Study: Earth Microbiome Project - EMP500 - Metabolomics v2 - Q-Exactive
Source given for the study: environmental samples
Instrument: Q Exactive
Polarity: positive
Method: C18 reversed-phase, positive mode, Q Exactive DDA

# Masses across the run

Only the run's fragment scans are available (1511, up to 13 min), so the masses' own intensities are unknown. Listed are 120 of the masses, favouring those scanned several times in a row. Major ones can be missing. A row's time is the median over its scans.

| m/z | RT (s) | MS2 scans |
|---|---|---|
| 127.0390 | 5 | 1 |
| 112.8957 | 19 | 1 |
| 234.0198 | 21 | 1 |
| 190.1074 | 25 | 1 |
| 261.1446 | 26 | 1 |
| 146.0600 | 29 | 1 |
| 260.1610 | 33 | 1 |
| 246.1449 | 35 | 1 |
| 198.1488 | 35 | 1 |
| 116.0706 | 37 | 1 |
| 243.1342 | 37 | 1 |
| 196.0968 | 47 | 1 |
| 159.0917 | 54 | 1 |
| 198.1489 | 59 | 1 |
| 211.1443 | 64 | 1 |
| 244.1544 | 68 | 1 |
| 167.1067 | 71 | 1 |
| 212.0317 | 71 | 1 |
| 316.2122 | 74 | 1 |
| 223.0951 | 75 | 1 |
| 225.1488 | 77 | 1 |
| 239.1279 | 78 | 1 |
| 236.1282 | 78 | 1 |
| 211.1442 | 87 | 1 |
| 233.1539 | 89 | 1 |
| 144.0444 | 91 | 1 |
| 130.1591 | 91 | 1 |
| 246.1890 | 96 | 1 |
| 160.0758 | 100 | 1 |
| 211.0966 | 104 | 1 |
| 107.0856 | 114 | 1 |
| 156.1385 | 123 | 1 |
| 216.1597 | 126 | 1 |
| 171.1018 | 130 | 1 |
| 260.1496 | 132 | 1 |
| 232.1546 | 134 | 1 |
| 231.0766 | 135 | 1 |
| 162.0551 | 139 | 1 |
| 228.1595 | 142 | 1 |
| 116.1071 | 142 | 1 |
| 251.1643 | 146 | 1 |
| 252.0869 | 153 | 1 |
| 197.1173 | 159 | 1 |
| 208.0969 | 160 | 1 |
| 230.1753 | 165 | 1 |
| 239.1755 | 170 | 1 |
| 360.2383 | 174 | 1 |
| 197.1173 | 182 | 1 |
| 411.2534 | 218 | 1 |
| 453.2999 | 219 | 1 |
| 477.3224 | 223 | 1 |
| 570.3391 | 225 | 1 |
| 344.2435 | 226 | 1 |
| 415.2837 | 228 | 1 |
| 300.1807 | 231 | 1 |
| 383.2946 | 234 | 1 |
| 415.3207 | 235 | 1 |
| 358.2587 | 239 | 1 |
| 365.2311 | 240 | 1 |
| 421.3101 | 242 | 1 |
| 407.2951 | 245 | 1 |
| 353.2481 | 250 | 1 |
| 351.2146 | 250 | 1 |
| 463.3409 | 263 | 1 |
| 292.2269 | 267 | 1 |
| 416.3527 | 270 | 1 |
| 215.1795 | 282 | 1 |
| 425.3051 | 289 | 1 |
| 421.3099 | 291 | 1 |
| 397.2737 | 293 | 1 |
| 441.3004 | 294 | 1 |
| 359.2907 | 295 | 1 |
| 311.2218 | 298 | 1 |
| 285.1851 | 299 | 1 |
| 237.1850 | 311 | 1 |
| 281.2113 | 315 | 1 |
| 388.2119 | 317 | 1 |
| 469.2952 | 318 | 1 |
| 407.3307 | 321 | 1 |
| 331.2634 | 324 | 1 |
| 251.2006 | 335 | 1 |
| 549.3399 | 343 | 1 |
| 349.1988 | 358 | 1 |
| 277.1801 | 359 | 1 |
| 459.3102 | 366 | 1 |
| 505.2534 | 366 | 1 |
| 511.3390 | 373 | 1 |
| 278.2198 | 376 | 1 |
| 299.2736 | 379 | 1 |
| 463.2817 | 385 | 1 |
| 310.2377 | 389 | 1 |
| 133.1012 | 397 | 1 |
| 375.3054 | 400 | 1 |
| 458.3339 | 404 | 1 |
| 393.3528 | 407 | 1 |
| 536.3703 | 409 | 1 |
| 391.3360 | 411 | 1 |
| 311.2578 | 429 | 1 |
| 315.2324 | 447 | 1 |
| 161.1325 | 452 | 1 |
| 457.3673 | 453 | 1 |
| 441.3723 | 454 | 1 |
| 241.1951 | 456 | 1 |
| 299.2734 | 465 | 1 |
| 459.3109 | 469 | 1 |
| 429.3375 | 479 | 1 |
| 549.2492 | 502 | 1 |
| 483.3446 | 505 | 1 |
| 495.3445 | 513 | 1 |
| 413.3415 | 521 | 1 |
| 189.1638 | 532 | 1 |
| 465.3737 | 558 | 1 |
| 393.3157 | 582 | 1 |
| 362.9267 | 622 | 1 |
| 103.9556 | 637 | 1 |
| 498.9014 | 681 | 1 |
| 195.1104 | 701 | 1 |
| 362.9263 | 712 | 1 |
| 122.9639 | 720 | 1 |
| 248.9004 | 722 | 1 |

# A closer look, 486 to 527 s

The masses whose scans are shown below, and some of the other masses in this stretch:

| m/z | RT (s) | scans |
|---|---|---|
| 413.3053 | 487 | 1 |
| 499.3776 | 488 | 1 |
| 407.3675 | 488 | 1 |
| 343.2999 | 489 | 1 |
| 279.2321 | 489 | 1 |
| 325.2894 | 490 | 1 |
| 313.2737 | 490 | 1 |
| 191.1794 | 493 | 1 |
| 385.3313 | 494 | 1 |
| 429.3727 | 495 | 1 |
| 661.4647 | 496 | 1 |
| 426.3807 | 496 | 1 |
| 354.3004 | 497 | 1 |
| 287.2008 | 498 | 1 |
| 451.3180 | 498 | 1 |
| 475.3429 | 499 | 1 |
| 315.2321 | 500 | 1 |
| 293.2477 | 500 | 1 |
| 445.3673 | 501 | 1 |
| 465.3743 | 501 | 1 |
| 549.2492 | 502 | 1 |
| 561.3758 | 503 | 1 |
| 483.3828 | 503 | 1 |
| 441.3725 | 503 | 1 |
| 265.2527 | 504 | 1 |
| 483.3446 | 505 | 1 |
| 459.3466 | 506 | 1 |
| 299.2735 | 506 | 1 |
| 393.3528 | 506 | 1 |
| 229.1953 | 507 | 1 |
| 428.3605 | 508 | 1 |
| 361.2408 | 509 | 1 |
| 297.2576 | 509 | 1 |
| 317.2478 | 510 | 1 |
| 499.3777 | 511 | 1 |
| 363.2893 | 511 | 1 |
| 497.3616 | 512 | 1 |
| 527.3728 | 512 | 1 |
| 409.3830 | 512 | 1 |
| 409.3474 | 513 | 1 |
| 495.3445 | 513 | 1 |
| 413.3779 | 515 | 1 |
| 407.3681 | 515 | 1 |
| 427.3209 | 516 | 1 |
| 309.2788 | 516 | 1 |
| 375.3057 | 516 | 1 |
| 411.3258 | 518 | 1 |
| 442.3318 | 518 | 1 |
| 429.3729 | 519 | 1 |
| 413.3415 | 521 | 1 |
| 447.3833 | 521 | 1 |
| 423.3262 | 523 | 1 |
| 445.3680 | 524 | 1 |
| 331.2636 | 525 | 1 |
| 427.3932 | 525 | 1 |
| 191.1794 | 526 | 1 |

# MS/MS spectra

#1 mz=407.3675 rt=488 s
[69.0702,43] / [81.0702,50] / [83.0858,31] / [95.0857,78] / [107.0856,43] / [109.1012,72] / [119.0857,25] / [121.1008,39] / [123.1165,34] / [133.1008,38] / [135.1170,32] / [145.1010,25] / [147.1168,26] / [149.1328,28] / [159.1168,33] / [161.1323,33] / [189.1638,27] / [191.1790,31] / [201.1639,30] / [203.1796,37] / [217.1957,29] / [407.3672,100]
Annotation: The ion is C30H47+.
Peak assignments: 407.3672: precursor; 217.1957: C16H25+; 203.1796: C15H23+; 201.1639: C15H21+; 191.1790: C14H23+; 189.1638: C14H21+; 119.0857: C9H11+; 109.1012: C8H13+; 107.0856: C8H11+; 95.0857: C7H11+; 83.0858: C6H11+; 81.0702: C6H9+; 69.0702: C5H9+

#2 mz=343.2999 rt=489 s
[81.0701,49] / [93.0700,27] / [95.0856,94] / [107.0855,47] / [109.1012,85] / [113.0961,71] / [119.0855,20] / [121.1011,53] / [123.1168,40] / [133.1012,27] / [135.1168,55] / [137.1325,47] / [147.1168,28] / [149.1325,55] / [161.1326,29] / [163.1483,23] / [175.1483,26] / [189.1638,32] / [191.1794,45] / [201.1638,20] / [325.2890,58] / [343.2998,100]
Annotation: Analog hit: 24(S)-hydroxycholesterol | CC(C)C(O)CCC(C)C1CCC2C3CC=C4CC(O)CCC4(C)C3CCC12C | [M+H-H2O]+ | delta -42.0470 | -C3H6. (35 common, 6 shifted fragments) Ion formula C24H39O+.
Peak assignments: 343.2998: precursor; 325.2890: C24H37+ (H2O lost); 201.1638: C15H21+; 191.1794: C14H23+; 189.1638: C14H21+; 175.1483: C13H19+; 163.1483: C12H19+; 137.1325: C10H17+; 119.0855: C9H11+; 109.1012: C8H13+; 107.0855: C8H11+; 95.0856: C7H11+; 93.0700: C7H9+; 81.0701: C6H9+

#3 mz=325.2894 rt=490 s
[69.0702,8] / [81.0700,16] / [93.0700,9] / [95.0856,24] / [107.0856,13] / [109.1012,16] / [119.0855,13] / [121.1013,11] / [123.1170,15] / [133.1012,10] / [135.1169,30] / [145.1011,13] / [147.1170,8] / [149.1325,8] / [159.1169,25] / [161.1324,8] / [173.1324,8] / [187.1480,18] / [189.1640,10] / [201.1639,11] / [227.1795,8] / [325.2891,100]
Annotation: The ion is C24H37+.
Peak assignments: 325.2891: precursor; 227.1795: C17H23+ (C7H14 lost); 201.1639: C15H21+; 189.1640: C14H21+; 187.1480: C14H19+; 173.1324: C13H17+; 119.0855: C9H11+; 109.1012: C8H13+; 107.0856: C8H11+; 95.0856: C7H11+; 93.0700: C7H9+; 81.0700: C6H9+; 69.0702: C5H9+

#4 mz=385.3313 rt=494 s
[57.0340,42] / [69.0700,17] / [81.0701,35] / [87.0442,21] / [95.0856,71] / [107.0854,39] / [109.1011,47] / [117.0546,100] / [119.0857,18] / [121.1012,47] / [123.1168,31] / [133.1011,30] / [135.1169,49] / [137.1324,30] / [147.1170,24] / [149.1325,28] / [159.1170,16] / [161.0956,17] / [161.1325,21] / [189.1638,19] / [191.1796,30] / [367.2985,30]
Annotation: Ion formula probably C23H45O4+.
Peak assignments: 191.1796: C14H23+; 189.1638: C14H21+; 161.0956: C11H13O+; 137.1324: C10H17+; 119.0857: C9H11+; 117.0546: C5H9O3+; 109.1011: C8H13+; 107.0854: C8H11+; 95.0856: C7H11+; 87.0442: C4H7O2+; 81.0701: C6H9+; 69.0700: C5H9+; 57.0340: C3H5O+
Candidates for C23H44O4 [M+H]+, with the chance of each: CC(C)(O)CCCC(CCC(O)C(C)(C)O)C1CCC2C(O)CCCC21C, p=22%; other, p=78%

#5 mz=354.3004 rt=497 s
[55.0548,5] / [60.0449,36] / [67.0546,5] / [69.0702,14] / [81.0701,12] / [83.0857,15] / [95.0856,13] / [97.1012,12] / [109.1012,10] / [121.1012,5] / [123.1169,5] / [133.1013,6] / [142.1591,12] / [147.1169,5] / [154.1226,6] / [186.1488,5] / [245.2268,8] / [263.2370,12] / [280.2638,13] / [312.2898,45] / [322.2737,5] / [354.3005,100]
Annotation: The ion is C21H40NO3+.
Peak assignments: 354.3005: precursor; 322.2737: C20H36NO2+ (CH4O lost); 312.2898: C19H38NO2+ (C2H2O lost); 280.2638: C18H34NO+ (C3H6O2 lost); 263.2370: C18H31O+ (C3H9NO2 lost); 245.2268: C18H29+; 186.1488: C10H20NO2+; 154.1226: C9H16NO+; 142.1591: C9H20N+; 109.1012: C8H13+; 97.1012: C7H13+; 95.0856: C7H11+; 83.0857: C6H11+; 81.0701: C6H9+; 69.0702: C5H9+; 67.0546: C5H7+; 60.0449: C2H6NO+; 55.0548: C4H7+

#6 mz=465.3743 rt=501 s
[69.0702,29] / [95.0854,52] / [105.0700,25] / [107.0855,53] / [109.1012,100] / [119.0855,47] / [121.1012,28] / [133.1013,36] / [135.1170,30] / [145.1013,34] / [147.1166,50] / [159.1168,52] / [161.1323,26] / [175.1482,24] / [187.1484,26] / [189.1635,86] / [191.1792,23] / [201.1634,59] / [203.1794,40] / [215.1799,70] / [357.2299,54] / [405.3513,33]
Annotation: The ion is C32H49O2+.
Peak assignments: 405.3513: C30H45+ (C2H4O2 lost); 215.1799: C16H23+; 203.1794: C15H23+; 201.1634: C15H21+; 191.1792: C14H23+; 189.1635: C14H21+; 187.1484: C14H19+; 175.1482: C13H19+; 119.0855: C9H11+; 109.1012: C8H13+; 107.0855: C8H11+; 105.0700: C8H9+; 95.0854: C7H11+; 69.0702: C5H9+

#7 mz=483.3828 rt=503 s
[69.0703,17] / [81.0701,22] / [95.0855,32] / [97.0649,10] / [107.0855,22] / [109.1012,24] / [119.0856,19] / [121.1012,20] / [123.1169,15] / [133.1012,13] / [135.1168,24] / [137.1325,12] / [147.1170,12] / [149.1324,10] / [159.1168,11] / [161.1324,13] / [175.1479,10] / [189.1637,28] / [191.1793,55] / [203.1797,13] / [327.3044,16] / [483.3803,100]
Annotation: Formula only (level 4): C32H50O3, [M+H]+.
Peak assignments: 483.3803: precursor; 327.3044: C24H39+; 203.1797: C15H23+; 191.1793: C14H23+; 189.1637: C14H21+; 175.1479: C13H19+; 137.1325: C10H17+; 119.0856: C9H11+; 109.1012: C8H13+; 107.0855: C8H11+; 97.0649: C6H9O+; 95.0855: C7H11+; 81.0701: C6H9+; 69.0703: C5H9+

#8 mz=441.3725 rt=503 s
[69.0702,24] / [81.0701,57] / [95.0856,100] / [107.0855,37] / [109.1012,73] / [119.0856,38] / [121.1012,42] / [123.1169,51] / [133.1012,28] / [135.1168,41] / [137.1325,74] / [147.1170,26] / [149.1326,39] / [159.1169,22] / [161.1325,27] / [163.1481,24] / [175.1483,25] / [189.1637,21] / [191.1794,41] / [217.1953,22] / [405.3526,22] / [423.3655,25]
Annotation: Putatively 22-Hydoxy-2-hopen-1-one (C30H48O2, [M+H]+): CC(C)(O)C1CCC2(C)C1CCC1(C)C2CCC2C3(C)C(=O)C=CC(C)(C)C3CCC21C.
Peak assignments: 405.3526: C30H45+ (2 H2O lost); 217.1953: C16H25+; 191.1794: C14H23+; 189.1637: C14H21+; 175.1483: C13H19+; 163.1481: C12H19+; 137.1325: C10H17+; 119.0856: C9H11+; 109.1012: C8H13+; 107.0855: C8H11+; 95.0856: C7H11+; 81.0701: C6H9+; 69.0702: C5H9+

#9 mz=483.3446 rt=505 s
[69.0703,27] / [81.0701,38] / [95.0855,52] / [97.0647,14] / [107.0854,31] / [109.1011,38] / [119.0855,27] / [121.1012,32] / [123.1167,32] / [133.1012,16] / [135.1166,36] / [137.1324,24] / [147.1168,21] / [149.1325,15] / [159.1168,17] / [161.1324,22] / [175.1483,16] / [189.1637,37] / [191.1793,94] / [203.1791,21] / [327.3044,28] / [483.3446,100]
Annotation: The ion is C29H48NaO4+. This ion alone may not settle the call.
Peak assignments: 483.3446: precursor; 327.3044: C24H39+; 203.1791: C15H23+; 191.1793: C14H23+; 189.1637: C14H21+; 175.1483: C13H19+; 137.1324: C10H17+; 119.0855: C9H11+; 109.1011: C8H13+; 107.0854: C8H11+; 97.0647: C6H9O+; 95.0855: C7H11+; 81.0701: C6H9+; 69.0703: C5H9+

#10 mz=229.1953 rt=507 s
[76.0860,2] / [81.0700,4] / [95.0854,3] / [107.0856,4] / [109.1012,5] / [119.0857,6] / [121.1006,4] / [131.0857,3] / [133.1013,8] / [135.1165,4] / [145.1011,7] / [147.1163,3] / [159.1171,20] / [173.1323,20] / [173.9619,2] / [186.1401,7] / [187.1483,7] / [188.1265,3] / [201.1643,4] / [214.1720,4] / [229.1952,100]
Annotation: The ion is C17H25+.
Peak assignments: 229.1952: precursor; 214.1720: C16H22+•; 201.1643: C15H21+ (C2H4 lost); 187.1483: C14H19+ (C3H6 lost); 186.1401: C14H18+•; 173.1323: C13H17+ (C4H8 lost); 119.0857: C9H11+; 109.1012: C8H13+; 107.0856: C8H11+; 95.0854: C7H11+; 81.0700: C6H9+

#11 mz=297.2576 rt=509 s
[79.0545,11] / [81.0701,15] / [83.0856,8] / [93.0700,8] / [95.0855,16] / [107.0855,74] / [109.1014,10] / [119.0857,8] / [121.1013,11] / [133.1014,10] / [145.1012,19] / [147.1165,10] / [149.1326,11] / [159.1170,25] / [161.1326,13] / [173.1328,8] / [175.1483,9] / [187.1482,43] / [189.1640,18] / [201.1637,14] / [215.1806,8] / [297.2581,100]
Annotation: The ion is C22H33+.
Peak assignments: 297.2581: precursor; 201.1637: C15H21+ (C7H12 lost); 189.1640: C14H21+; 187.1482: C14H19+; 175.1483: C13H19+; 173.1328: C13H17+; 119.0857: C9H11+; 109.1014: C8H13+; 107.0855: C8H11+; 95.0855: C7H11+; 93.0700: C7H9+; 83.0856: C6H11+; 81.0701: C6H9+; 79.0545: C6H7+

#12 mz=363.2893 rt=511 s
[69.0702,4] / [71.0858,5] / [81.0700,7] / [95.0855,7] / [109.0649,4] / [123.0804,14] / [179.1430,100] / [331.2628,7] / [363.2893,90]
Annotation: Tentatively methyl 11-(3,4-dimethyl-5-pentylfuran-2-yl)undec-10-enoate, CCCCCc1oc(C=CCCCCCCCCC(=O)OC)c(C)c1C or a related isomer (C23H38O3, [M+H]+).
Peak assignments: 363.2893: precursor; 331.2628: C22H35O2+ (CH4O lost); 179.1430: C12H19O+; 123.0804: C8H11O+; 109.0649: C7H9O+; 95.0855: C7H11+; 81.0700: C6H9+; 71.0858: C5H11+; 69.0702: C5H9+

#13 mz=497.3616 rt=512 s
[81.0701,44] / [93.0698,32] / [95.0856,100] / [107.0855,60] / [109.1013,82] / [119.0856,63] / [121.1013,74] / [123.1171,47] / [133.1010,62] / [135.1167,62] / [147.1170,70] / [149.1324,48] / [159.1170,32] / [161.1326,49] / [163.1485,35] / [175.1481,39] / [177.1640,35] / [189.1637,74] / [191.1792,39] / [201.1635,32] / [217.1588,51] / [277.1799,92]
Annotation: The ion is C32H49O4+. Likely class: Prenol lipids.
Peak assignments: 277.1799: C17H25O3+; 217.1588: C15H21O+; 201.1635: C15H21+; 191.1792: C14H23+; 189.1637: C14H21+; 177.1640: C13H21+; 175.1481: C13H19+; 163.1485: C12H19+; 119.0856: C9H11+; 109.1013: C8H13+; 107.0855: C8H11+; 95.0856: C7H11+; 93.0698: C7H9+; 81.0701: C6H9+

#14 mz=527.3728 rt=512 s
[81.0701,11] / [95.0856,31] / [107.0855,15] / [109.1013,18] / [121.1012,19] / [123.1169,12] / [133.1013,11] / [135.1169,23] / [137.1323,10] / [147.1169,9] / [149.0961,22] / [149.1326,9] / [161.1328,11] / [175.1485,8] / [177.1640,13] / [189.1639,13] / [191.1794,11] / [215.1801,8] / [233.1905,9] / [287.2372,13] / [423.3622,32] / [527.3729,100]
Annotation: The ion is C33H51O5+.
Peak assignments: 527.3729: precursor; 423.3622: C30H47O+; 287.2372: C20H31O+; 233.1905: C16H25O+; 215.1801: C16H23+; 191.1794: C14H23+; 189.1639: C14H21+; 177.1640: C13H21+; 175.1485: C13H19+; 149.0961: C10H13O+; 137.1323: C10H17+; 109.1013: C8H13+; 107.0855: C8H11+; 95.0856: C7H11+; 81.0701: C6H9+

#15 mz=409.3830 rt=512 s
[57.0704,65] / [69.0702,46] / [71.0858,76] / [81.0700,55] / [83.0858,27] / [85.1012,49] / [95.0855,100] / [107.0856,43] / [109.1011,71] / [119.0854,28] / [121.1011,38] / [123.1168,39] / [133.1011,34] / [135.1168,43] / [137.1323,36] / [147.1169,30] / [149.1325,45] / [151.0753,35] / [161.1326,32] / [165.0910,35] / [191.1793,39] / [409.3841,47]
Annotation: The ion is C30H49+.
Peak assignments: 409.3841: precursor; 191.1793: C14H23+; 137.1323: C10H17+; 119.0854: C9H11+; 109.1011: C8H13+; 107.0856: C8H11+; 95.0855: C7H11+; 85.1012: C6H13+; 83.0858: C6H11+; 81.0700: C6H9+; 71.0858: C5H11+; 69.0702: C5H9+; 57.0704: C4H9+

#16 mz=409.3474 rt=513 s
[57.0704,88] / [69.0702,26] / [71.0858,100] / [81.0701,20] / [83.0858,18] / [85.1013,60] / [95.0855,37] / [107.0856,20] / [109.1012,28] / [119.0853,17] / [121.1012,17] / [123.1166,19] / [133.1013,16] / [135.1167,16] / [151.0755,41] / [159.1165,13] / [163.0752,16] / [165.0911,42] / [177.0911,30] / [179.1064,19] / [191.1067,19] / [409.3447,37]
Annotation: The ion is C29H45O+. This scan alone may not settle the call.
Peak assignments: 409.3447: precursor; 119.0853: C9H11+; 109.1012: C8H13+; 107.0856: C8H11+; 95.0855: C7H11+; 85.1013: C6H13+; 83.0858: C6H11+; 81.0701: C6H9+; 71.0858: C5H11+; 69.0702: C5H9+; 57.0704: C4H9+
Candidates, with the chance of each: Messagenin, CC(=O)C1CCC2(CO)CCC3(C)C(CCC4C5(C)CCC(O)C(C)(C)C5CCC43C)C12 as [M+H-2H2O]+, p=12%; CC1CCC2(C=O)CCC3(C)C(=CCC4C5(C)CCC(O)C(C)(C)C5CCC43C)C2C1 as [M+H-H2O]+, p=5%; CC1(C)CCC2(O)C(O)CC3(C)C(=CCC4C5(C)CCC(O)C(C)(C)C5CCC43C)C2C1 as [M+H-2H2O]+, p=4%; other, p=79%

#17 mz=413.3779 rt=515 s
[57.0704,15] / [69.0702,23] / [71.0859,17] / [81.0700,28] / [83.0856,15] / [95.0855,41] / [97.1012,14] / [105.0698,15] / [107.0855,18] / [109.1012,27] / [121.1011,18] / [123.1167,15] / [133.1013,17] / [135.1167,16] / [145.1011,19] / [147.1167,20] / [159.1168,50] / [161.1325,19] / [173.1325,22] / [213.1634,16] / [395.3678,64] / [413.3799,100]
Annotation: The ion is C29H49O+.
Peak assignments: 413.3799: precursor; 395.3678: C29H47+ (H2O lost); 213.1634: C16H21+; 173.1325: C13H17+; 109.1012: C8H13+; 107.0855: C8H11+; 105.0698: C8H9+; 97.1012: C7H13+; 95.0855: C7H11+; 83.0856: C6H11+; 81.0700: C6H9+; 71.0859: C5H11+; 69.0702: C5H9+; 57.0704: C4H9+

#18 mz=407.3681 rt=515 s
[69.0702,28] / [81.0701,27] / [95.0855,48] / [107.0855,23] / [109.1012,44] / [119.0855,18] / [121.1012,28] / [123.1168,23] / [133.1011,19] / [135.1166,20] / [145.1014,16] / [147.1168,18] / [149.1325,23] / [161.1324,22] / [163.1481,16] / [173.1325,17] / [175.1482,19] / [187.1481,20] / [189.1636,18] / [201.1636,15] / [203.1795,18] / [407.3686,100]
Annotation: The ion is C30H47+.
Peak assignments: 407.3686: precursor; 203.1795: C15H23+; 201.1636: C15H21+; 189.1636: C14H21+; 187.1481: C14H19+; 175.1482: C13H19+; 173.1325: C13H17+; 163.1481: C12H19+; 119.0855: C9H11+; 109.1012: C8H13+; 107.0855: C8H11+; 95.0855: C7H11+; 81.0701: C6H9+; 69.0702: C5H9+

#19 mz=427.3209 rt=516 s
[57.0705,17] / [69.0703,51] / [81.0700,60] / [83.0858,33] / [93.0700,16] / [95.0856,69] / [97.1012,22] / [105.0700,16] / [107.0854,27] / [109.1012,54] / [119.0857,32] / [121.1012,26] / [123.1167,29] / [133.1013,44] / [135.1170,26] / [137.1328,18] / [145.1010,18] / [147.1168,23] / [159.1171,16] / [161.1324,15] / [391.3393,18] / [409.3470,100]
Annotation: The ion is C28H43O3+.
Peak assignments: 137.1328: C10H17+; 119.0857: C9H11+; 109.1012: C8H13+; 107.0854: C8H11+; 105.0700: C8H9+; 97.1012: C7H13+; 95.0856: C7H11+; 93.0700: C7H9+; 83.0858: C6H11+; 81.0700: C6H9+; 69.0703: C5H9+; 57.0705: C4H9+

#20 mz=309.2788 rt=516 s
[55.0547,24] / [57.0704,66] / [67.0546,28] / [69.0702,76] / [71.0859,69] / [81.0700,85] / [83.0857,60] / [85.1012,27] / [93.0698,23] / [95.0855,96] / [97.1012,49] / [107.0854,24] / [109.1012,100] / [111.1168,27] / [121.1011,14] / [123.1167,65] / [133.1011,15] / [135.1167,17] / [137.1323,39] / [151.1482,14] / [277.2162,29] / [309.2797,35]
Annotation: The ion is C20H37O2+.
Peak assignments: 309.2797: precursor; 151.1482: C11H19+; 137.1323: C10H17+; 111.1168: C8H15+; 109.1012: C8H13+; 107.0854: C8H11+; 97.1012: C7H13+; 95.0855: C7H11+; 93.0698: C7H9+; 85.1012: C6H13+; 83.0857: C6H11+; 81.0700: C6H9+; 71.0859: C5H11+; 69.0702: C5H9+; 67.0546: C5H7+; 57.0704: C4H9+; 55.0547: C4H7+

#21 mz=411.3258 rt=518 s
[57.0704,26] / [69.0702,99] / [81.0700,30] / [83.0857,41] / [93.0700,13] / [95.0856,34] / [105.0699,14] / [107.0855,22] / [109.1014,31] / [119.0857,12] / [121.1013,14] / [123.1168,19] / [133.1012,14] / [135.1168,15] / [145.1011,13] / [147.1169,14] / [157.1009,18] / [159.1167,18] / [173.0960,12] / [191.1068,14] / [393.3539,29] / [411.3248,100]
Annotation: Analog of Ergosterol peroxide (CC(C)C(C)C=CC(C)C1CCC2C1(C)CCC1C23C=CC2(CC(O)CCC12C)OO3); mass difference -18.0106, -H2O. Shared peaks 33, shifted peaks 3. That gives C28H43O2+. Probably water lost: an anhydro form, or an in-source dehydration ion of the same compound; the site is not known. Treat the relationship as a lead only.
Peak assignments: 411.3248: precursor; 191.1068: C12H15O2+; 173.0960: C12H13O+; 157.1009: C12H13+; 119.0857: C9H11+; 109.1014: C8H13+; 107.0855: C8H11+; 105.0699: C8H9+; 95.0856: C7H11+; 93.0700: C7H9+; 83.0857: C6H11+; 81.0700: C6H9+; 69.0702: C5H9+; 57.0704: C4H9+

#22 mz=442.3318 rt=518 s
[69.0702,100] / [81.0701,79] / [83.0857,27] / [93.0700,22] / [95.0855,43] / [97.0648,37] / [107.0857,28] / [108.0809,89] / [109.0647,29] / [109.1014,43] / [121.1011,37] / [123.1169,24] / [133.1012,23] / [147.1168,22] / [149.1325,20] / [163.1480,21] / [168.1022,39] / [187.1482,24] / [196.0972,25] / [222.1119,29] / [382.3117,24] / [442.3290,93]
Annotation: The ion is C28H44NO3+.
Peak assignments: 442.3290: precursor; 382.3117: C26H40NO+ (C2H4O2 lost); 222.1119: C12H16NO3+; 196.0972: C10H14NO3+; 187.1482: C14H19+; 168.1022: C9H14NO2+; 163.1480: C12H19+; 109.1014: C8H13+; 109.0647: C7H9O+; 108.0809: C7H10N+; 107.0857: C8H11+; 97.0648: C6H9O+; 95.0855: C7H11+; 93.0700: C7H9+; 83.0857: C6H11+; 81.0701: C6H9+; 69.0702: C5H9+

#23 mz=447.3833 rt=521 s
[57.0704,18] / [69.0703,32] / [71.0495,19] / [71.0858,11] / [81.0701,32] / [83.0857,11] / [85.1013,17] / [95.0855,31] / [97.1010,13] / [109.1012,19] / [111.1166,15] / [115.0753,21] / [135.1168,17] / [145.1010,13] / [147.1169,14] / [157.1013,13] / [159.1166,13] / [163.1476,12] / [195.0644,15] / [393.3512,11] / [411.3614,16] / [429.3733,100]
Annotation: The ion is C29H51O3+.
Peak assignments: 429.3733: C29H49O2+ (H2O lost); 411.3614: C29H47O+ (2 H2O lost); 393.3512: C29H45+ (3 H2O lost); 163.1476: C12H19+; 157.1013: C12H13+; 115.0753: C6H11O2+; 111.1166: C8H15+; 109.1012: C8H13+; 97.1010: C7H13+; 95.0855: C7H11+; 85.1013: C6H13+; 83.0857: C6H11+; 81.0701: C6H9+; 71.0858: C5H11+; 71.0495: C4H7O+; 69.0703: C5H9+; 57.0704: C4H9+

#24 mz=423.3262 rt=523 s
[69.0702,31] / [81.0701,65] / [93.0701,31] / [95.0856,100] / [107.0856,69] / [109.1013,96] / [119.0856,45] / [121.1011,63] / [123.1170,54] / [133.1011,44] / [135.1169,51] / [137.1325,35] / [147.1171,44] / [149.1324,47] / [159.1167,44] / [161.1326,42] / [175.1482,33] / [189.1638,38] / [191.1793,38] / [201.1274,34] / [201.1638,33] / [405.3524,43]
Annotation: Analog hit: Trametenolic acid | CC(C)=CCCC(C(=O)O)C1CCC2(C)C3=C(CCC12C)C1(C)CCC(O)C(C)(C)C1CC3 | [M+H-H2O]+ | delta -16.0313 | -CH4. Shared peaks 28, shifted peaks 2. That gives C29H43O2+. The formula is firmer than the structure.
Peak assignments: 201.1638: C15H21+; 191.1793: C14H23+; 189.1638: C14H21+; 175.1482: C13H19+; 137.1325: C10H17+; 119.0856: C9H11+; 109.1013: C8H13+; 107.0856: C8H11+; 95.0856: C7H11+; 93.0701: C7H9+; 81.0701: C6H9+; 69.0702: C5H9+

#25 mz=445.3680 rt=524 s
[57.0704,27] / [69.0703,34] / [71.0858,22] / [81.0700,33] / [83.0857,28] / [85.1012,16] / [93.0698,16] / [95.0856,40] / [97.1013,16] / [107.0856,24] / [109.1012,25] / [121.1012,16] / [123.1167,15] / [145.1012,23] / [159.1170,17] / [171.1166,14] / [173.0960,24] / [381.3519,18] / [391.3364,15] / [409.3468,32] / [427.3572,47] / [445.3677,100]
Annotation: Level 3: related to the [M+H]+ ion of cholestan-6-oxo-3,5-diol (LMST01010126), CC(C)CCCC(C)C1CCC2C3CC(=O)C4(O)CC(O)CCC4(C)C3CCC12C, with +C2H2 (+26.0157 Da). 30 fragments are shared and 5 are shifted. Formula C29H48O3, [M+H]+. Most simply C2H2 more (two carbons and a double bond), position undetermined. Treat the relationship as a lead only.
Peak assignments: 445.3677: precursor; 427.3572: C29H47O2+ (H2O lost); 409.3468: C29H45O+ (2 H2O lost); 391.3364: C29H43+ (3 H2O lost); 381.3519: C28H45+ (CH2O2 + H2O lost); 171.1166: C13H15+; 109.1012: C8H13+; 107.0856: C8H11+; 97.1013: C7H13+; 95.0856: C7H11+; 93.0698: C7H9+; 85.1012: C6H13+; 83.0857: C6H11+; 81.0700: C6H9+; 71.0858: C5H11+; 69.0703: C5H9+; 57.0704: C4H9+

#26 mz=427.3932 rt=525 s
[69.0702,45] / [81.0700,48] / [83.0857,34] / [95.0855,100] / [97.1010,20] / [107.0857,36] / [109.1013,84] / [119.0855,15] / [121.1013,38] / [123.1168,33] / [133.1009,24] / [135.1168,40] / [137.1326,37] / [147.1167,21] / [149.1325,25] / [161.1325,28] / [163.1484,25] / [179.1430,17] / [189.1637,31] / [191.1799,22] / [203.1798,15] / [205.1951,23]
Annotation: The ion is C30H51O+. This ion alone may not settle the call.
Peak assignments: 205.1951: C15H25+; 203.1798: C15H23+; 191.1799: C14H23+; 189.1637: C14H21+; 179.1430: C12H19O+; 163.1484: C12H19+; 137.1326: C10H17+; 119.0855: C9H11+; 109.1013: C8H13+; 107.0857: C8H11+; 97.1010: C7H13+; 95.0855: C7H11+; 83.0857: C6H11+; 81.0700: C6H9+; 69.0702: C5H9+

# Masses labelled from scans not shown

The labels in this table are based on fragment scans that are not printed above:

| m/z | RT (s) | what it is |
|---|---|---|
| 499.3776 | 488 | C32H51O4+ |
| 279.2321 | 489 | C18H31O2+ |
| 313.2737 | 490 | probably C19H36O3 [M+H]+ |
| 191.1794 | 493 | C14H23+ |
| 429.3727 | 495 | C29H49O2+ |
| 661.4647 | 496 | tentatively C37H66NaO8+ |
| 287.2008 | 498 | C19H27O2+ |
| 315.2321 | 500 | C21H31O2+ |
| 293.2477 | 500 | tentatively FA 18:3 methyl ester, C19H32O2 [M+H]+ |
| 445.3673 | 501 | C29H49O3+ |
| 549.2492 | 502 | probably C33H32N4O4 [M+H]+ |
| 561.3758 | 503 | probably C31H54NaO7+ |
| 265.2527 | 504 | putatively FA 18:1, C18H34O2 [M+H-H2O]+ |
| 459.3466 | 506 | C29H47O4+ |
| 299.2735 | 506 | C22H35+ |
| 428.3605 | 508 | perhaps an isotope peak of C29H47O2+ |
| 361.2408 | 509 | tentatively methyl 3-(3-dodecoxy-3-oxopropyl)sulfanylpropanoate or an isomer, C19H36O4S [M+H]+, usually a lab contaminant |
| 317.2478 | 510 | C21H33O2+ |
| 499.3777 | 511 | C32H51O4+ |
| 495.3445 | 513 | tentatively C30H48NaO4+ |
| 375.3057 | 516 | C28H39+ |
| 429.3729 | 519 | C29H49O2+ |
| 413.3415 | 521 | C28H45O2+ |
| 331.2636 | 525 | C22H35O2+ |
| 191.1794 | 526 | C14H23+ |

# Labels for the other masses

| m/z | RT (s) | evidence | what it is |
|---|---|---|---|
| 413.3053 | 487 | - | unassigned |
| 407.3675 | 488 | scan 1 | C30H47+ |
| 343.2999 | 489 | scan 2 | C24H39O+ |
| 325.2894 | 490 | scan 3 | C24H37+ |
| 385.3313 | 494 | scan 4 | tentatively C23H45O4+ |
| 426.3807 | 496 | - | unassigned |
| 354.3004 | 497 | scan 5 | C21H40NO3+ |
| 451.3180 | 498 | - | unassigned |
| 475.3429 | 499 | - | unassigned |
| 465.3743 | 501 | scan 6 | C32H49O2+ |
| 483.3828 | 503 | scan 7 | probably C32H50O3 [M+H]+ |
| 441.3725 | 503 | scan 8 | putatively 22-Hydoxy-2-hopen-1-one, C30H48O2 [M+H]+ |
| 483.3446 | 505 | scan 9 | probably C29H48NaO4+ |
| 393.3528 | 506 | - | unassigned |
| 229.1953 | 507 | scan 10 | C17H25+ |
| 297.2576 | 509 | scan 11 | C22H33+ |
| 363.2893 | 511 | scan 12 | tentatively methyl 11-(3,4-dimethyl-5-pentylfuran-2-yl)undec-10-enoate or an isomer, C23H38O3 [M+H]+ |
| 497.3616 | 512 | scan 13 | C32H49O4+ |
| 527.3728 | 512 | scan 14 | C33H51O5+ |
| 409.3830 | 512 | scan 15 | C30H49+ |
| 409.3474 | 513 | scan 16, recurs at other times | probably C29H45O+ (perhaps background, or a peak's tail) |
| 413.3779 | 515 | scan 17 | C29H49O+ |
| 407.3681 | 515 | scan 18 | C30H47+ |
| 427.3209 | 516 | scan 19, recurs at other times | C28H43O3+ (perhaps background, or a peak's tail) |
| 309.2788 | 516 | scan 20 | C20H37O2+ |
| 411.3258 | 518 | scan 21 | C28H43O2+ |
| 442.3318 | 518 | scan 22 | C28H44NO3+ |
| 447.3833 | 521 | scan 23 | C29H51O3+ |
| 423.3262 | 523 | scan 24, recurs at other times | C29H43O2+ (perhaps background, or a peak's tail) |
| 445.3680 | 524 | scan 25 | probably C29H48O3 [M+H]+ |
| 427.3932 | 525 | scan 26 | probably C30H51O+ |